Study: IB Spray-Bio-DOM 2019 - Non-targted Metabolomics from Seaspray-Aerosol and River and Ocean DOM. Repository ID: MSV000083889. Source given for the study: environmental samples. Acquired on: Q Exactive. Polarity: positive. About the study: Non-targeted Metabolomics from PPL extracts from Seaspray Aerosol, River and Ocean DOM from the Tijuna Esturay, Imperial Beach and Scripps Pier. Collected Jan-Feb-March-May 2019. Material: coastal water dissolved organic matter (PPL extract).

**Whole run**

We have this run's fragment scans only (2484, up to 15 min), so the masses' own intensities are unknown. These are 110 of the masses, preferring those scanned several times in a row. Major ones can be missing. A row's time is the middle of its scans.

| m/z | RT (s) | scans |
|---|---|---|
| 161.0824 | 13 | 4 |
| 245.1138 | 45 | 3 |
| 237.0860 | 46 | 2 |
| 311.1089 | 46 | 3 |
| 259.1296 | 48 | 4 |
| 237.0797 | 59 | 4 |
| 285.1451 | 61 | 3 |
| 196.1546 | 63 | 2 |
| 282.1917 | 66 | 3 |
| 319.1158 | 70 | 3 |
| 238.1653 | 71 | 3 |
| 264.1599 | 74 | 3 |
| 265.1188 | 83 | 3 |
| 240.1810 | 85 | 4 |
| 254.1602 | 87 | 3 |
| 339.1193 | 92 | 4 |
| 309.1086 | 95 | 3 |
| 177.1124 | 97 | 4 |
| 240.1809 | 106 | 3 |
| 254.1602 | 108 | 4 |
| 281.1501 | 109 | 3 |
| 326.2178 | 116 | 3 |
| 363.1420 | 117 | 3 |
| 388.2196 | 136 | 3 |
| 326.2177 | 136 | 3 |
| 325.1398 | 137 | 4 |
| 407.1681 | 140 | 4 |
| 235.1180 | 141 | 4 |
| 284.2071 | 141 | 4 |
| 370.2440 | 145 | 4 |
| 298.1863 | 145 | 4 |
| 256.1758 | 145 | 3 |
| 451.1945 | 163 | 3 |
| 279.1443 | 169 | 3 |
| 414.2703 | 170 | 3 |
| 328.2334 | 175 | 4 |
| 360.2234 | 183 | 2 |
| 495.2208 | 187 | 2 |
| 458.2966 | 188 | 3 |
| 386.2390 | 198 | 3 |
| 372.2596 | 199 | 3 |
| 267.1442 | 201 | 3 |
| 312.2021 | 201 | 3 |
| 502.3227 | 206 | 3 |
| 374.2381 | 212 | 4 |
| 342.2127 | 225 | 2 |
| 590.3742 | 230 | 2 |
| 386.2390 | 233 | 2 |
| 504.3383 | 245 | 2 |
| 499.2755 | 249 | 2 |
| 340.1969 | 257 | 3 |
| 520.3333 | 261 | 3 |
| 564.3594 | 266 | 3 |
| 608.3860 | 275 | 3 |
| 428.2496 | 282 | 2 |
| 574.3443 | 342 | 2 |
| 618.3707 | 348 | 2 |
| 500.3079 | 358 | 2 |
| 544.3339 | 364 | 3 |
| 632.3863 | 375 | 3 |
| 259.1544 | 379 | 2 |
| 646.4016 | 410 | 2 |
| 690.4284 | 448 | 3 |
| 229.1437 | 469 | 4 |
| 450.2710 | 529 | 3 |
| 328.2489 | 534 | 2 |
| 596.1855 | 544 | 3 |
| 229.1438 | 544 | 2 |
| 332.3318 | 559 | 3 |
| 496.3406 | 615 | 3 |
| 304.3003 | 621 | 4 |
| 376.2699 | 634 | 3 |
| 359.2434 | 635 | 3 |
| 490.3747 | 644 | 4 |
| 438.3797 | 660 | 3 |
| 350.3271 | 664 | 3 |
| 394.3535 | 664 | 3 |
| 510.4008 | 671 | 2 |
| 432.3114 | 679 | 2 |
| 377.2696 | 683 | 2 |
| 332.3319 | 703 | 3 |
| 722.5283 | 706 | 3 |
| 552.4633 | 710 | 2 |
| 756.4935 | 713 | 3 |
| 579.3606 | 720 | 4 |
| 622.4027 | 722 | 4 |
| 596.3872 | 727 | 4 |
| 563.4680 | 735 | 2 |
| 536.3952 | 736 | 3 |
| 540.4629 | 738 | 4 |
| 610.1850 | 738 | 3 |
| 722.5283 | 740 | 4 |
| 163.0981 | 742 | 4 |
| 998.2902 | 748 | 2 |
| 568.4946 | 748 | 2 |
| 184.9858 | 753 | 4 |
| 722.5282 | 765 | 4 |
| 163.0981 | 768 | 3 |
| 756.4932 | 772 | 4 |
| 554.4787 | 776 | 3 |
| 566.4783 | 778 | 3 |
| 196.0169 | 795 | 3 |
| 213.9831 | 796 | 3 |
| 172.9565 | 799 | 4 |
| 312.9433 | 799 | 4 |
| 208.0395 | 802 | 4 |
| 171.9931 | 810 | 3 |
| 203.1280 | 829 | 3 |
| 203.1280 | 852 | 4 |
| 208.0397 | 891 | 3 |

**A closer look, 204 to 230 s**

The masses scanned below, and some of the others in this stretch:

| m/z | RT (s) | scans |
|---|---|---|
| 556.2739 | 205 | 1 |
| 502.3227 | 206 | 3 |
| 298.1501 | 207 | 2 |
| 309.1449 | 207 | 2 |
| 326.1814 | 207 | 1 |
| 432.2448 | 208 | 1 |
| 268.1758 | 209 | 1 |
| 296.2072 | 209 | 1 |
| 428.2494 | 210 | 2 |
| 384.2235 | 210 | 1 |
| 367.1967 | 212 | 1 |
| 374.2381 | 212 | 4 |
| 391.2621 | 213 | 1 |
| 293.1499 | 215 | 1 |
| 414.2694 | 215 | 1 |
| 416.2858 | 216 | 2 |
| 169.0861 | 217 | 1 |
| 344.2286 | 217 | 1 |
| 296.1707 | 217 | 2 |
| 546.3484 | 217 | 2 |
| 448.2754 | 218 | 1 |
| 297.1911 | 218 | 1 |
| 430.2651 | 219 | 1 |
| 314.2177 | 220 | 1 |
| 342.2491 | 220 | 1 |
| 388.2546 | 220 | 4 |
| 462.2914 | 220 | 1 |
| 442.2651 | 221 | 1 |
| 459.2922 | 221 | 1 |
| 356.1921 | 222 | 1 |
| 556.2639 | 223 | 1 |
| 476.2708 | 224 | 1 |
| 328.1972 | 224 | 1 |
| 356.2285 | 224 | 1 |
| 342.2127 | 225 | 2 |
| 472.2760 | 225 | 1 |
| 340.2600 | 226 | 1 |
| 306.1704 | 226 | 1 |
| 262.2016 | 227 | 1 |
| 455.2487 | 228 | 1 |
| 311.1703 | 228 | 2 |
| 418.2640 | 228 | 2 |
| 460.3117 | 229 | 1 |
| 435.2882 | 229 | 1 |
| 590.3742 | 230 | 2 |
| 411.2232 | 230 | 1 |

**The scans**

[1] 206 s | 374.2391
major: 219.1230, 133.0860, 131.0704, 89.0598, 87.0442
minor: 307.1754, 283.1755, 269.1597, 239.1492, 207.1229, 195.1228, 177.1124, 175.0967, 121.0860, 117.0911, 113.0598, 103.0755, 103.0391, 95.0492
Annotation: Ion formula probably C15H36NO9+.
Annotated peaks:
m/z 87.0442 C4H7O2+
m/z 89.0598 C4H9O2+
m/z 113.0598 C6H9O2+
m/z 131.0704 C6H11O3+
m/z 175.0967 C8H15O4+
m/z 177.1124 C8H17O4+
m/z 239.1492 C10H23O6+ (C5H13NO3 lost)
m/z 283.1755 C12H27O7+ (C3H9NO2 lost)
m/z 307.1754 C14H27O7+
Candidates for C15H32O9 [M+NH4]+, with the chance of each:
COC(O)COCCOCCOCCOCCOCCOCCO (0.41)
something else (0.59)

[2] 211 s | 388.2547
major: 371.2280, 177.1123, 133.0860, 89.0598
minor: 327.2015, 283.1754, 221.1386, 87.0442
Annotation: [M+NH4]+ of C16H34O9; best candidate, uncertain: Octaethylene glycol, OCCOCCOCCOCCOCCOCCOCCOCCO. Likely class: Organooxygen compounds.
Annotated peaks:
m/z 89.0598 C4H9O2+
m/z 177.1123 C8H17O4+
m/z 371.2280 C16H35O9+ (NH3 lost)
Candidates for C16H34O9 [M+NH4]+, with the chance of each:
Octaethylene glycol, OCCOCCOCCOCCOCCOCCOCCOCCO (0.60)
something else (0.40)

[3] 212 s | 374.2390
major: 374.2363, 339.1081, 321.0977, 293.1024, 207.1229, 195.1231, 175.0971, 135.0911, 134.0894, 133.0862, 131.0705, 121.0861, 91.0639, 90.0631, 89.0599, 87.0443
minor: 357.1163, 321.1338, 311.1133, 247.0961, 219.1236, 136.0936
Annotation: Low-mass fragments fit 131.0705 C6H11O3+, 121.0861 C5H13O3+, 89.0599 C4H9O2+, 87.0443 C4H7O2+.

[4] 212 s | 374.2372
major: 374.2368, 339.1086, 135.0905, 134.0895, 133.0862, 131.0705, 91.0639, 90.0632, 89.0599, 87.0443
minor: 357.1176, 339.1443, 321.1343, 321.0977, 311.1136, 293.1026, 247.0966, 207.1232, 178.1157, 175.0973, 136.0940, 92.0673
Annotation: Low-mass fragments fit 131.0705 C6H11O3+, 89.0599 C4H9O2+, 87.0443 C4H7O2+. Candidate ion formulas, none certain: C19H36NO4S+ 0.10.

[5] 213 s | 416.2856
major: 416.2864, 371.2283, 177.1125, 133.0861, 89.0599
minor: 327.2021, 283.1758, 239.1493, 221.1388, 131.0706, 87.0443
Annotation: Likely formula C18H38O9 ([M+NH4]+, ion C18H42NO9+). Likely class: Organooxygen compounds.
Annotated peaks:
m/z 89.0599 C4H9O2+
m/z 177.1125 C8H17O4+
m/z 221.1388 C10H21O5+
m/z 283.1758 C12H27O7+ (C6H15NO2 lost)
m/z 327.2021 C14H31O8+ (C4H11NO lost)
m/z 371.2283 C16H35O9+ (C2H7N lost)
m/z 416.2864 C18H42NO9+ precursor
Candidates for C18H38O9 [M+NH4]+, with the chance of each:
3,6,9,12,15,18,21,24-octaoxahexacosan-1-ol, CCOCCOCCOCCOCCOCCOCCOCCOCCO (0.41)
something else (0.59)

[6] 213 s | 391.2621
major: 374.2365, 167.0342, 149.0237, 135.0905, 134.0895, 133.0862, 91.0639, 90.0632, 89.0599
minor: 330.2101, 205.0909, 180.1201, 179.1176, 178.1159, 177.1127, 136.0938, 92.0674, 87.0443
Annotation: Neutral losses: NH3 to 374.2365. Low-mass fragments fit 89.0599 C4H9O2+. Candidate ion formulas, none certain: C19H39N2O4S+ 0.49.

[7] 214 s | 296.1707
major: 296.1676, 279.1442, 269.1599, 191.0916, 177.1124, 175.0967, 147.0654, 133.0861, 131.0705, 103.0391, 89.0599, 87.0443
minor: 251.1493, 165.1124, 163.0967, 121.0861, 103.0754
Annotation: [M+NH4]+ of C12H22O7; best candidate, uncertain: 1,4,7,10,13,16-hexaoxacyclooctadecan-2-one, O=C1COCCOCCOCCOCCOCCO1.
Annotated peaks:
m/z 87.0443 C4H7O2+
m/z 89.0599 C4H9O2+
m/z 103.0391 C4H7O3+ (C8H19NO4 lost)
m/z 103.0754 C5H11O2+ (C7H15NO5 lost)
m/z 131.0705 C6H11O3+ (C6H15NO4 lost)
m/z 147.0654 C6H11O4+ (C6H15NO3 lost)
m/z 163.0967 C7H15O4+ (C5H11NO3 lost)
m/z 165.1124 C7H17O4+ (C5H9NO3 lost)
m/z 175.0967 C8H15O4+ (C4H11NO3 lost)
m/z 177.1124 C8H17O4+ (C4H9NO3 lost)
m/z 191.0916 C8H15O5+ (C4H11NO2 lost)
m/z 251.1493 C11H23O6+ (CH3NO lost)
m/z 269.1599 C11H25O7+ (HCN lost)
m/z 279.1442 C12H23O7+ (NH3 lost)
m/z 296.1676 C12H26NO7+ precursor
Candidates for C12H22O7 [M+NH4]+, with the chance of each:
1,4,7,10,13,16-hexaoxacyclooctadecan-2-one, O=C1COCCOCCOCCOCCOCCO1 (0.66)
something else (0.34)

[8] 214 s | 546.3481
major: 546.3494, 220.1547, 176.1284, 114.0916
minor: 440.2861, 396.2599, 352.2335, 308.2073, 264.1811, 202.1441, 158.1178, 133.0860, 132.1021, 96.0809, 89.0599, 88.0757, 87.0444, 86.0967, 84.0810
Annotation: Likely formula C24H51NO12 ([M+H]+, ion C24H52NO12+).
Annotated peaks:
m/z 84.0810 C5H10N+
m/z 86.0967 C5H12N+
m/z 88.0757 C4H10NO+
m/z 89.0599 C4H9O2+
m/z 114.0916 C6H12NO+
m/z 132.1021 C6H14NO2+
m/z 176.1284 C8H18NO3+
m/z 220.1547 C10H22NO4+
m/z 264.1811 C12H26NO5+
m/z 308.2073 C14H30NO6+
m/z 352.2335 C16H34NO7+ (C8H18O5 lost)
m/z 396.2599 C18H38NO8+ (C6H14O4 lost)
m/z 440.2861 C20H42NO9+ (C4H10O3 lost)
m/z 546.3494 C24H52NO12+ precursor
Candidates for C24H51NO12 [M+H]+, with the chance of each:
OCCOCCOCCOCCOCCOCCNCCOCCOCCOCCOCCOCCO (0.10)
OCCOCCOCCOCCNCCOCCOCCOCCOCCOCCOCCOCCO (0.08)
OCCOCCOCCOCCOCCNCCOCCOCCOCCOCCOCCOCCO (0.05)
something else (0.77)

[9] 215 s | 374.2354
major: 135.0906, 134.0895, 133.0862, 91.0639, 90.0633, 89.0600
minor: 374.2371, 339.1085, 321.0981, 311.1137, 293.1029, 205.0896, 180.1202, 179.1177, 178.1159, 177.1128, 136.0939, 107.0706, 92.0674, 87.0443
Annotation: Low-mass fragments fit 89.0600 C4H9O2+.

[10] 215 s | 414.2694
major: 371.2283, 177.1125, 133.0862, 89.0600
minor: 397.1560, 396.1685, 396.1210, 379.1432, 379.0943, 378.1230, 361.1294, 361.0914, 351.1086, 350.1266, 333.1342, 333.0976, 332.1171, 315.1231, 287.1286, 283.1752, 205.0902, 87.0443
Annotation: Likely formula C18H36O9 ([M+NH4]+, ion C18H40NO9+).
Annotated peaks:
m/z 87.0443 C4H7O2+
m/z 89.0600 C4H9O2+
m/z 177.1125 C8H17O4+
m/z 371.2283 C16H35O9+ (C2H5N lost)
Candidates, with the chance of each:
C=COCCOCCOCCOCCOCCOCCOCCOCCO as [M+NH4]+ (0.07)
NCCOCCOCCOCCOCCOCCOCCOCCOCCO as [M+H]+ (0.05)
something else (0.88)

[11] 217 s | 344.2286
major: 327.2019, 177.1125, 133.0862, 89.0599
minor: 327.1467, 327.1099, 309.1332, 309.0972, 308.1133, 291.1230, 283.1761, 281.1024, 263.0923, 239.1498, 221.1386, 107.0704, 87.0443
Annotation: Likely heptaethylene glycol, OCCOCCOCCOCCOCCOCCOCCO or a close isomer (C14H30O8, [M+NH4]+).
Annotated peaks:
m/z 87.0443 C4H7O2+
m/z 89.0599 C4H9O2+
m/z 177.1125 C8H17O4+
m/z 283.1761 C12H27O7+ (C2H7NO lost)
m/z 327.2019 C14H31O8+ (NH3 lost)
Candidates for C14H30O8 [M+NH4]+, with the chance of each:
heptaethylene glycol, OCCOCCOCCOCCOCCOCCOCCO (0.13)
something else (0.87)

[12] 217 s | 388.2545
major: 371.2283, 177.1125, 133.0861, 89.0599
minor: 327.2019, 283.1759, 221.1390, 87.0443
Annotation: [M+NH4]+ of C16H34O9; best candidate, uncertain: Octaethylene glycol, OCCOCCOCCOCCOCCOCCOCCOCCO. Likely class: Organooxygen compounds.
Annotated peaks:
m/z 89.0599 C4H9O2+
m/z 177.1125 C8H17O4+
m/z 371.2283 C16H35O9+ (NH3 lost)
Candidates for C16H34O9 [M+NH4]+, with the chance of each:
Octaethylene glycol, OCCOCCOCCOCCOCCOCCOCCOCCO (0.60)
something else (0.40)

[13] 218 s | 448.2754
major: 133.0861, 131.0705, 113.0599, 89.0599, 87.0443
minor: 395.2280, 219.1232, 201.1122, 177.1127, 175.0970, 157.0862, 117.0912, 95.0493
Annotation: Ion formula probably C18H42NO11+.
Annotated peaks:
m/z 87.0443 C4H7O2+
m/z 89.0599 C4H9O2+
m/z 95.0493 C6H7O+
m/z 113.0599 C6H9O2+
m/z 131.0705 C6H11O3+
m/z 175.0970 C8H15O4+
m/z 219.1232 C10H19O5+
m/z 395.2280 C18H35O9+ (2 H2O + NH3 lost)

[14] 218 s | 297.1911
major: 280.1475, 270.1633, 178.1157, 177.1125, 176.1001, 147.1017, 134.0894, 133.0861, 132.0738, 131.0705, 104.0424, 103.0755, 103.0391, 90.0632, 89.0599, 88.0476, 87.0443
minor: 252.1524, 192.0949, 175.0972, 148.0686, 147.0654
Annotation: [M+H]+ of C13H28O7; best candidate, uncertain: hexaethylene glycol monomethyl ether, COCCOCCOCCOCCOCCOCCO. Likely class: Organooxygen compounds.
Annotated peaks:
m/z 87.0443 C4H7O2+
m/z 89.0599 C4H9O2+
m/z 103.0391 C4H7O3+
m/z 103.0755 C5H11O2+ (C8H18O5 lost)
m/z 131.0705 C6H11O3+
m/z 147.0654 C6H11O4+
m/z 147.1017 C7H15O3+ (C6H14O4 lost)
m/z 177.1125 C8H17O4+ (C5H12O3 lost)
Candidates for C13H28O7 [M+H]+, with the chance of each:
hexaethylene glycol monomethyl ether, COCCOCCOCCOCCOCCOCCO (0.53)
something else (0.47)

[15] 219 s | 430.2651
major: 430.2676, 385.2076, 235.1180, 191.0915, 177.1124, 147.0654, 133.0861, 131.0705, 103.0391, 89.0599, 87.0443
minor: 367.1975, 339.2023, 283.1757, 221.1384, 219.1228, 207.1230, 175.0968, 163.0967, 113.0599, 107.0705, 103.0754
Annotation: [M+NH4]+ of C18H36O10; best candidate, uncertain: CCOC(=O)COCCOCCOCCOCCOCCOCCOCCO. Likely class: Carboxylic acids and derivatives.
Annotated peaks:
m/z 87.0443 C4H7O2+
m/z 89.0599 C4H9O2+
m/z 103.0391 C4H7O3+
m/z 103.0754 C5H11O2+
m/z 113.0599 C6H9O2+
m/z 131.0705 C6H11O3+
m/z 147.0654 C6H11O4+
m/z 163.0967 C7H15O4+
m/z 175.0968 C8H15O4+
m/z 177.1124 C8H17O4+
m/z 191.0915 C8H15O5+
m/z 207.1230 C9H19O5+
m/z 235.1180 C10H19O6+
m/z 283.1757 C12H27O7+ (C6H13NO3 lost)
m/z 339.2023 C15H31O8+ (C3H9NO2 lost)
m/z 385.2076 C16H33O10+ (C2H7N lost)
m/z 430.2676 C18H40NO10+ precursor
Candidates for C18H36O10 [M+NH4]+, with the chance of each:
CCOC(=O)COCCOCCOCCOCCOCCOCCOCCO (0.58)
COC(=O)CCOCCOCCOCCOCCOCCOCCOCCO (0.05)
something else (0.37)

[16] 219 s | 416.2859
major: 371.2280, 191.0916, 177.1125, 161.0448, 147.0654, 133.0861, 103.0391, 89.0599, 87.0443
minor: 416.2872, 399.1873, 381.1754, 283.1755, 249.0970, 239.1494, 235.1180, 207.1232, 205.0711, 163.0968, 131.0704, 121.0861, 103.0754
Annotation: Likely formula C18H38O9 ([M+NH4]+, ion C18H42NO9+). Likely class: Organooxygen compounds.
Annotated peaks:
m/z 87.0443 C4H7O2+
m/z 89.0599 C4H9O2+
m/z 103.0391 C4H7O3+
m/z 103.0754 C5H11O2+
m/z 131.0704 C6H11O3+
m/z 147.0654 C6H11O4+
m/z 161.0448 C6H9O5+
m/z 163.0968 C7H15O4+
m/z 177.1125 C8H17O4+
m/z 191.0916 C8H15O5+
m/z 205.0711 C8H13O6+
m/z 371.2280 C16H35O9+ (C2H7N lost)
m/z 416.2872 C18H42NO9+ precursor

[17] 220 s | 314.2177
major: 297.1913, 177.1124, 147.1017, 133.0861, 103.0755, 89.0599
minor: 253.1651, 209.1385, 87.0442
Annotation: Appears at about the same time as scan 14, and the two masses fit one molecule, C13H28O7, as [M+H]+ there and [M+NH4]+ here. Likely hexaethylene glycol monomethyl ether, COCCOCCOCCOCCOCCOCCO (C13H28O7, [M+NH4]+). Likely class: Organooxygen compounds.
Annotated peaks:
m/z 89.0599 C4H9O2+
m/z 103.0755 C5H11O2+ (piece *CCOCCOC)
m/z 147.1017 C7H15O3+ (piece *CCOCCOCCOC)
m/z 297.1913 C13H29O7+ (NH3 lost)
Candidates for C13H28O7 [M+NH4]+, with the chance of each:
hexaethylene glycol monomethyl ether, COCCOCCOCCOCCOCCOCCO (0.80)
something else (0.20)

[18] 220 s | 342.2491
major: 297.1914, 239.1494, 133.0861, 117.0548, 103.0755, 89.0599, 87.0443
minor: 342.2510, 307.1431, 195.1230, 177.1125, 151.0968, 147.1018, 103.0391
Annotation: Likely formula C15H32O7 ([M+NH4]+, ion C15H36NO7+).
Annotated peaks:
m/z 87.0443 C4H7O2+
m/z 89.0599 C4H9O2+
m/z 103.0391 C4H7O3+
m/z 103.0755 C5H11O2+
m/z 117.0548 C5H9O3+
m/z 151.0968 C6H15O4+ (C9H21NO3 lost)
m/z 177.1125 C8H17O4+
m/z 239.1494 C10H23O6+ (C5H13NO lost)
m/z 297.1914 C13H29O7+ (C2H7N lost)
m/z 342.2510 C15H36NO7+ precursor

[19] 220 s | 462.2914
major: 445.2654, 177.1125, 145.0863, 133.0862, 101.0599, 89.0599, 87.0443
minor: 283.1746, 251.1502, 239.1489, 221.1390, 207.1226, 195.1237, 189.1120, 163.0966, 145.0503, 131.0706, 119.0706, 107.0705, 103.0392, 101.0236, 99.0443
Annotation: Likely formula C19H40O11 ([M+NH4]+, ion C19H44NO11+).
Annotated peaks:
m/z 87.0443 C4H7O2+
m/z 89.0599 C4H9O2+
m/z 99.0443 C5H7O2+
m/z 101.0236 C4H5O3+
m/z 101.0599 C5H9O2+
m/z 103.0392 C4H7O3+
m/z 119.0706 C5H11O3+
m/z 131.0706 C6H11O3+
m/z 145.0863 C7H13O3+
m/z 163.0966 C7H15O4+
m/z 177.1125 C8H17O4+
m/z 239.1489 C10H23O6+
m/z 445.2654 C19H41O11+ (NH3 lost)
Candidates for C19H40O11 [M+NH4]+, with the chance of each:
OCCOCCOCCOCCOCCOCCOCCOCCOCC(O)CO (in silico) (0.08)
OCCOCCOCCOCCOCCOCCOCCOCCOCCOCO (0.03)
something else (0.89)

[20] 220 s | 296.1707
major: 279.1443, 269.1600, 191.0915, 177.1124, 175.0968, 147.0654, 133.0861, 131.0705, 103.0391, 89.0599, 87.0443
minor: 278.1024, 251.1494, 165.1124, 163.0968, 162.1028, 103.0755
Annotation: [M+NH4]+ of C12H22O7; best candidate, uncertain: 1,4,7,10,13,16-hexaoxacyclooctadecan-2-one, O=C1COCCOCCOCCOCCOCCO1.
Annotated peaks:
m/z 87.0443 C4H7O2+
m/z 89.0599 C4H9O2+
m/z 103.0391 C4H7O3+ (C8H19NO4 lost)
m/z 103.0755 C5H11O2+ (C7H15NO5 lost)
m/z 131.0705 C6H11O3+ (C6H15NO4 lost)
m/z 147.0654 C6H11O4+ (C6H15NO3 lost)
m/z 163.0968 C7H15O4+ (C5H11NO3 lost)
m/z 165.1124 C7H17O4+ (C5H9NO3 lost)
m/z 175.0968 C8H15O4+ (C4H11NO3 lost)
m/z 177.1124 C8H17O4+ (C4H9NO3 lost)
m/z 191.0915 C8H15O5+ (C4H11NO2 lost)
m/z 251.1494 C11H23O6+ (CH3NO lost)
m/z 269.1600 C11H25O7+ (HCN lost)
m/z 279.1443 C12H23O7+ (NH3 lost)
Candidates for C12H22O7 [M+NH4]+, with the chance of each:
1,4,7,10,13,16-hexaoxacyclooctadecan-2-one, O=C1COCCOCCOCCOCCOCCO1 (0.66)
something else (0.34)

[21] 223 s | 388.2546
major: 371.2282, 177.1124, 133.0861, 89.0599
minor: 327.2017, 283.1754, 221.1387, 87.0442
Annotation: [M+NH4]+ of C16H34O9; best candidate, uncertain: Octaethylene glycol, OCCOCCOCCOCCOCCOCCOCCOCCO. Likely class: Organooxygen compounds.
Annotated peaks:
m/z 87.0442 C4H7O2+
m/z 89.0599 C4H9O2+
m/z 177.1124 C8H17O4+
m/z 371.2282 C16H35O9+ (NH3 lost)
Candidates for C16H34O9 [M+NH4]+, with the chance of each:
Octaethylene glycol, OCCOCCOCCOCCOCCOCCOCCOCCO (0.59)
something else (0.41)

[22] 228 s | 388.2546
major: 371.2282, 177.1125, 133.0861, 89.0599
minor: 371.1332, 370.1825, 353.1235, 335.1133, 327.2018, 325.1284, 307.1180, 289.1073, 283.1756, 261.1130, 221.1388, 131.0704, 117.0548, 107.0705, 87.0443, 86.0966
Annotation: [M+NH4]+ of C16H34O9; best candidate, uncertain: Octaethylene glycol, OCCOCCOCCOCCOCCOCCOCCOCCO. Likely class: Organooxygen compounds.
Annotated peaks:
m/z 87.0443 C4H7O2+
m/z 89.0599 C4H9O2+
m/z 177.1125 C8H17O4+
m/z 371.2282 C16H35O9+ (NH3 lost)
Candidates for C16H34O9 [M+NH4]+, with the chance of each:
Octaethylene glycol, OCCOCCOCCOCCOCCOCCOCCOCCO (0.58)
something else (0.42)

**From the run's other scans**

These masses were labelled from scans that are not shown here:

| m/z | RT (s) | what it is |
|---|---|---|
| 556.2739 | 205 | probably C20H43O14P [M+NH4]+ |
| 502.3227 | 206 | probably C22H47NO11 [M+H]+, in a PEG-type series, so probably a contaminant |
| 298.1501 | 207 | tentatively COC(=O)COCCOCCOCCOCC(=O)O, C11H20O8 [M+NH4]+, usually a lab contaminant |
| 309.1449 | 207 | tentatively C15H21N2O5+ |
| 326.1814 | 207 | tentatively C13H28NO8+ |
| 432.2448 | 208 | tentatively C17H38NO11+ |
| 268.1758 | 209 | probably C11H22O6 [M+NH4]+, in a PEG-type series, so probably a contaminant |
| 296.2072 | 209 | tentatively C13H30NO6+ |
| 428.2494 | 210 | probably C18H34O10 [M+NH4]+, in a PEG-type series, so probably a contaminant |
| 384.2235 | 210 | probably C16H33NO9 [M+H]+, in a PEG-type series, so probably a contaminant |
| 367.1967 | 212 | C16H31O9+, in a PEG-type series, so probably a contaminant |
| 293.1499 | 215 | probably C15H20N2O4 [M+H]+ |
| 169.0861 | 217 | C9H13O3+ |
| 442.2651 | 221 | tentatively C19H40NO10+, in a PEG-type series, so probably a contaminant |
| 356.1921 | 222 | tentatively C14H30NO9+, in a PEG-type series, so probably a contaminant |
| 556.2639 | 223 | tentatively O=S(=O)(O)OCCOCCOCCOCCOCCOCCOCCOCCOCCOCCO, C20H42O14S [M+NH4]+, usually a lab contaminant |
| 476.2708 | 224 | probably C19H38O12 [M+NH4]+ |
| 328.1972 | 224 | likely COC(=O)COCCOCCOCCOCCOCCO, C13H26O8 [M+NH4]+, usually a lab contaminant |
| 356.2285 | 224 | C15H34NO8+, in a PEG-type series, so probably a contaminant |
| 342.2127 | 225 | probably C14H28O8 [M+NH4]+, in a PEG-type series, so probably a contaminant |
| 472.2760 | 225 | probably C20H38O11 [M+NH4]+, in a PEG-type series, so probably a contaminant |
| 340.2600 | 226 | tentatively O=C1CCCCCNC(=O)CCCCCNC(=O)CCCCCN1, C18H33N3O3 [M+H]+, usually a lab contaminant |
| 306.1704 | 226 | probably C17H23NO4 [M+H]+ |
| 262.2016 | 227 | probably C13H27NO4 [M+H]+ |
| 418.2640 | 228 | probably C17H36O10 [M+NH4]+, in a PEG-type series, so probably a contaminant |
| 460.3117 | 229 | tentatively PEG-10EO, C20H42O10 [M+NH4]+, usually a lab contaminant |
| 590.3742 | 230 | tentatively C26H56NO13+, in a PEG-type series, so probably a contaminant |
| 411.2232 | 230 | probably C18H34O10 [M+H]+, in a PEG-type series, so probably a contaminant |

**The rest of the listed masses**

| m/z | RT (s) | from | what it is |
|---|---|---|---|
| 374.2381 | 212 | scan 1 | tentatively C15H36NO9+, in a PEG-type series, so probably a contaminant |
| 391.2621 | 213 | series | likely a PEG-type polymer or detergent, one of a series 44.026 Da apart in neutral mass |
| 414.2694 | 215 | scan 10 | probably C18H36O9 [M+NH4]+, in a PEG-type series, so probably a contaminant |
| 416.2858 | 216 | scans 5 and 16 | probably C18H38O9 [M+NH4]+, in a PEG-type series, so probably a contaminant |
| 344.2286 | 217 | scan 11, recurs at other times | likely heptaethylene glycol or an isomer, C14H30O8 [M+NH4]+, usually a lab contaminant (perhaps background, or a peak's tail) |
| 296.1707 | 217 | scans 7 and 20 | tentatively 1,4,7,10,13,16-hexaoxacyclooctadecan-2-one, C12H22O7 [M+NH4]+, usually a lab contaminant |
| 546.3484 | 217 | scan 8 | probably C24H51NO12 [M+H]+, in a PEG-type series, so probably a contaminant |
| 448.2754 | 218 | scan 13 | tentatively C18H42NO11+ |
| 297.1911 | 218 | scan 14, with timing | probably [M+H]+ of the molecule that gives 314.2177 (likely hexaethylene glycol monomethyl ether), usually a lab contaminant |
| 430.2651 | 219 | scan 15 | tentatively CCOC(=O)COCCOCCOCCOCCOCCOCCOCCO, C18H36O10 [M+NH4]+, usually a lab contaminant |
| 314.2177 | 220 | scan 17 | likely hexaethylene glycol monomethyl ether, C13H28O7 [M+NH4]+, usually a lab contaminant |
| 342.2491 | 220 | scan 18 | probably C15H32O7 [M+NH4]+ |
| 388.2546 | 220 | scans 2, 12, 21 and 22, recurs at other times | tentatively Octaethylene glycol, C16H34O9 [M+NH4]+, usually a lab contaminant (perhaps background, or a peak's tail) |
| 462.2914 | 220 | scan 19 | probably C19H40O11 [M+NH4]+, in a PEG-type series, so probably a contaminant |
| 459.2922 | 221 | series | likely a PEG-type polymer or detergent, one of a series 44.026 Da apart in neutral mass |
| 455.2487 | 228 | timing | probably [M+H]+ of the molecule that gives 472.2760 (C20H38O11), in a PEG-type series, so probably a contaminant |
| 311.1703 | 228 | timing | probably [M+H]+ of the molecule that gives 328.1972 (likely COC(=O)COCCOCCOCCOCCOCCO), usually a lab contaminant |
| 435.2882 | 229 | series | likely a PEG-type polymer or detergent, one of a series 44.026 Da apart in neutral mass |

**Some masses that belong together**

- At 220 s, 2 masses probably come from one molecule, likely hexaethylene glycol monomethyl ether (C13H28O7), usually a lab contaminant: 314.2177 [M+NH4]+ and 297.1911 [M+H]+.
- At 224 s, 2 masses probably come from one molecule, likely COC(=O)COCCOCCOCCOCCOCCO (C13H26O8), usually a lab contaminant: 328.1972 [M+NH4]+ and 311.1703 [M+H]+.
- At 225 s, 2 masses probably come from one molecule, C20H38O11, in a PEG-type series, so probably a contaminant: 472.2760 [M+NH4]+ and 455.2487 [M+H]+.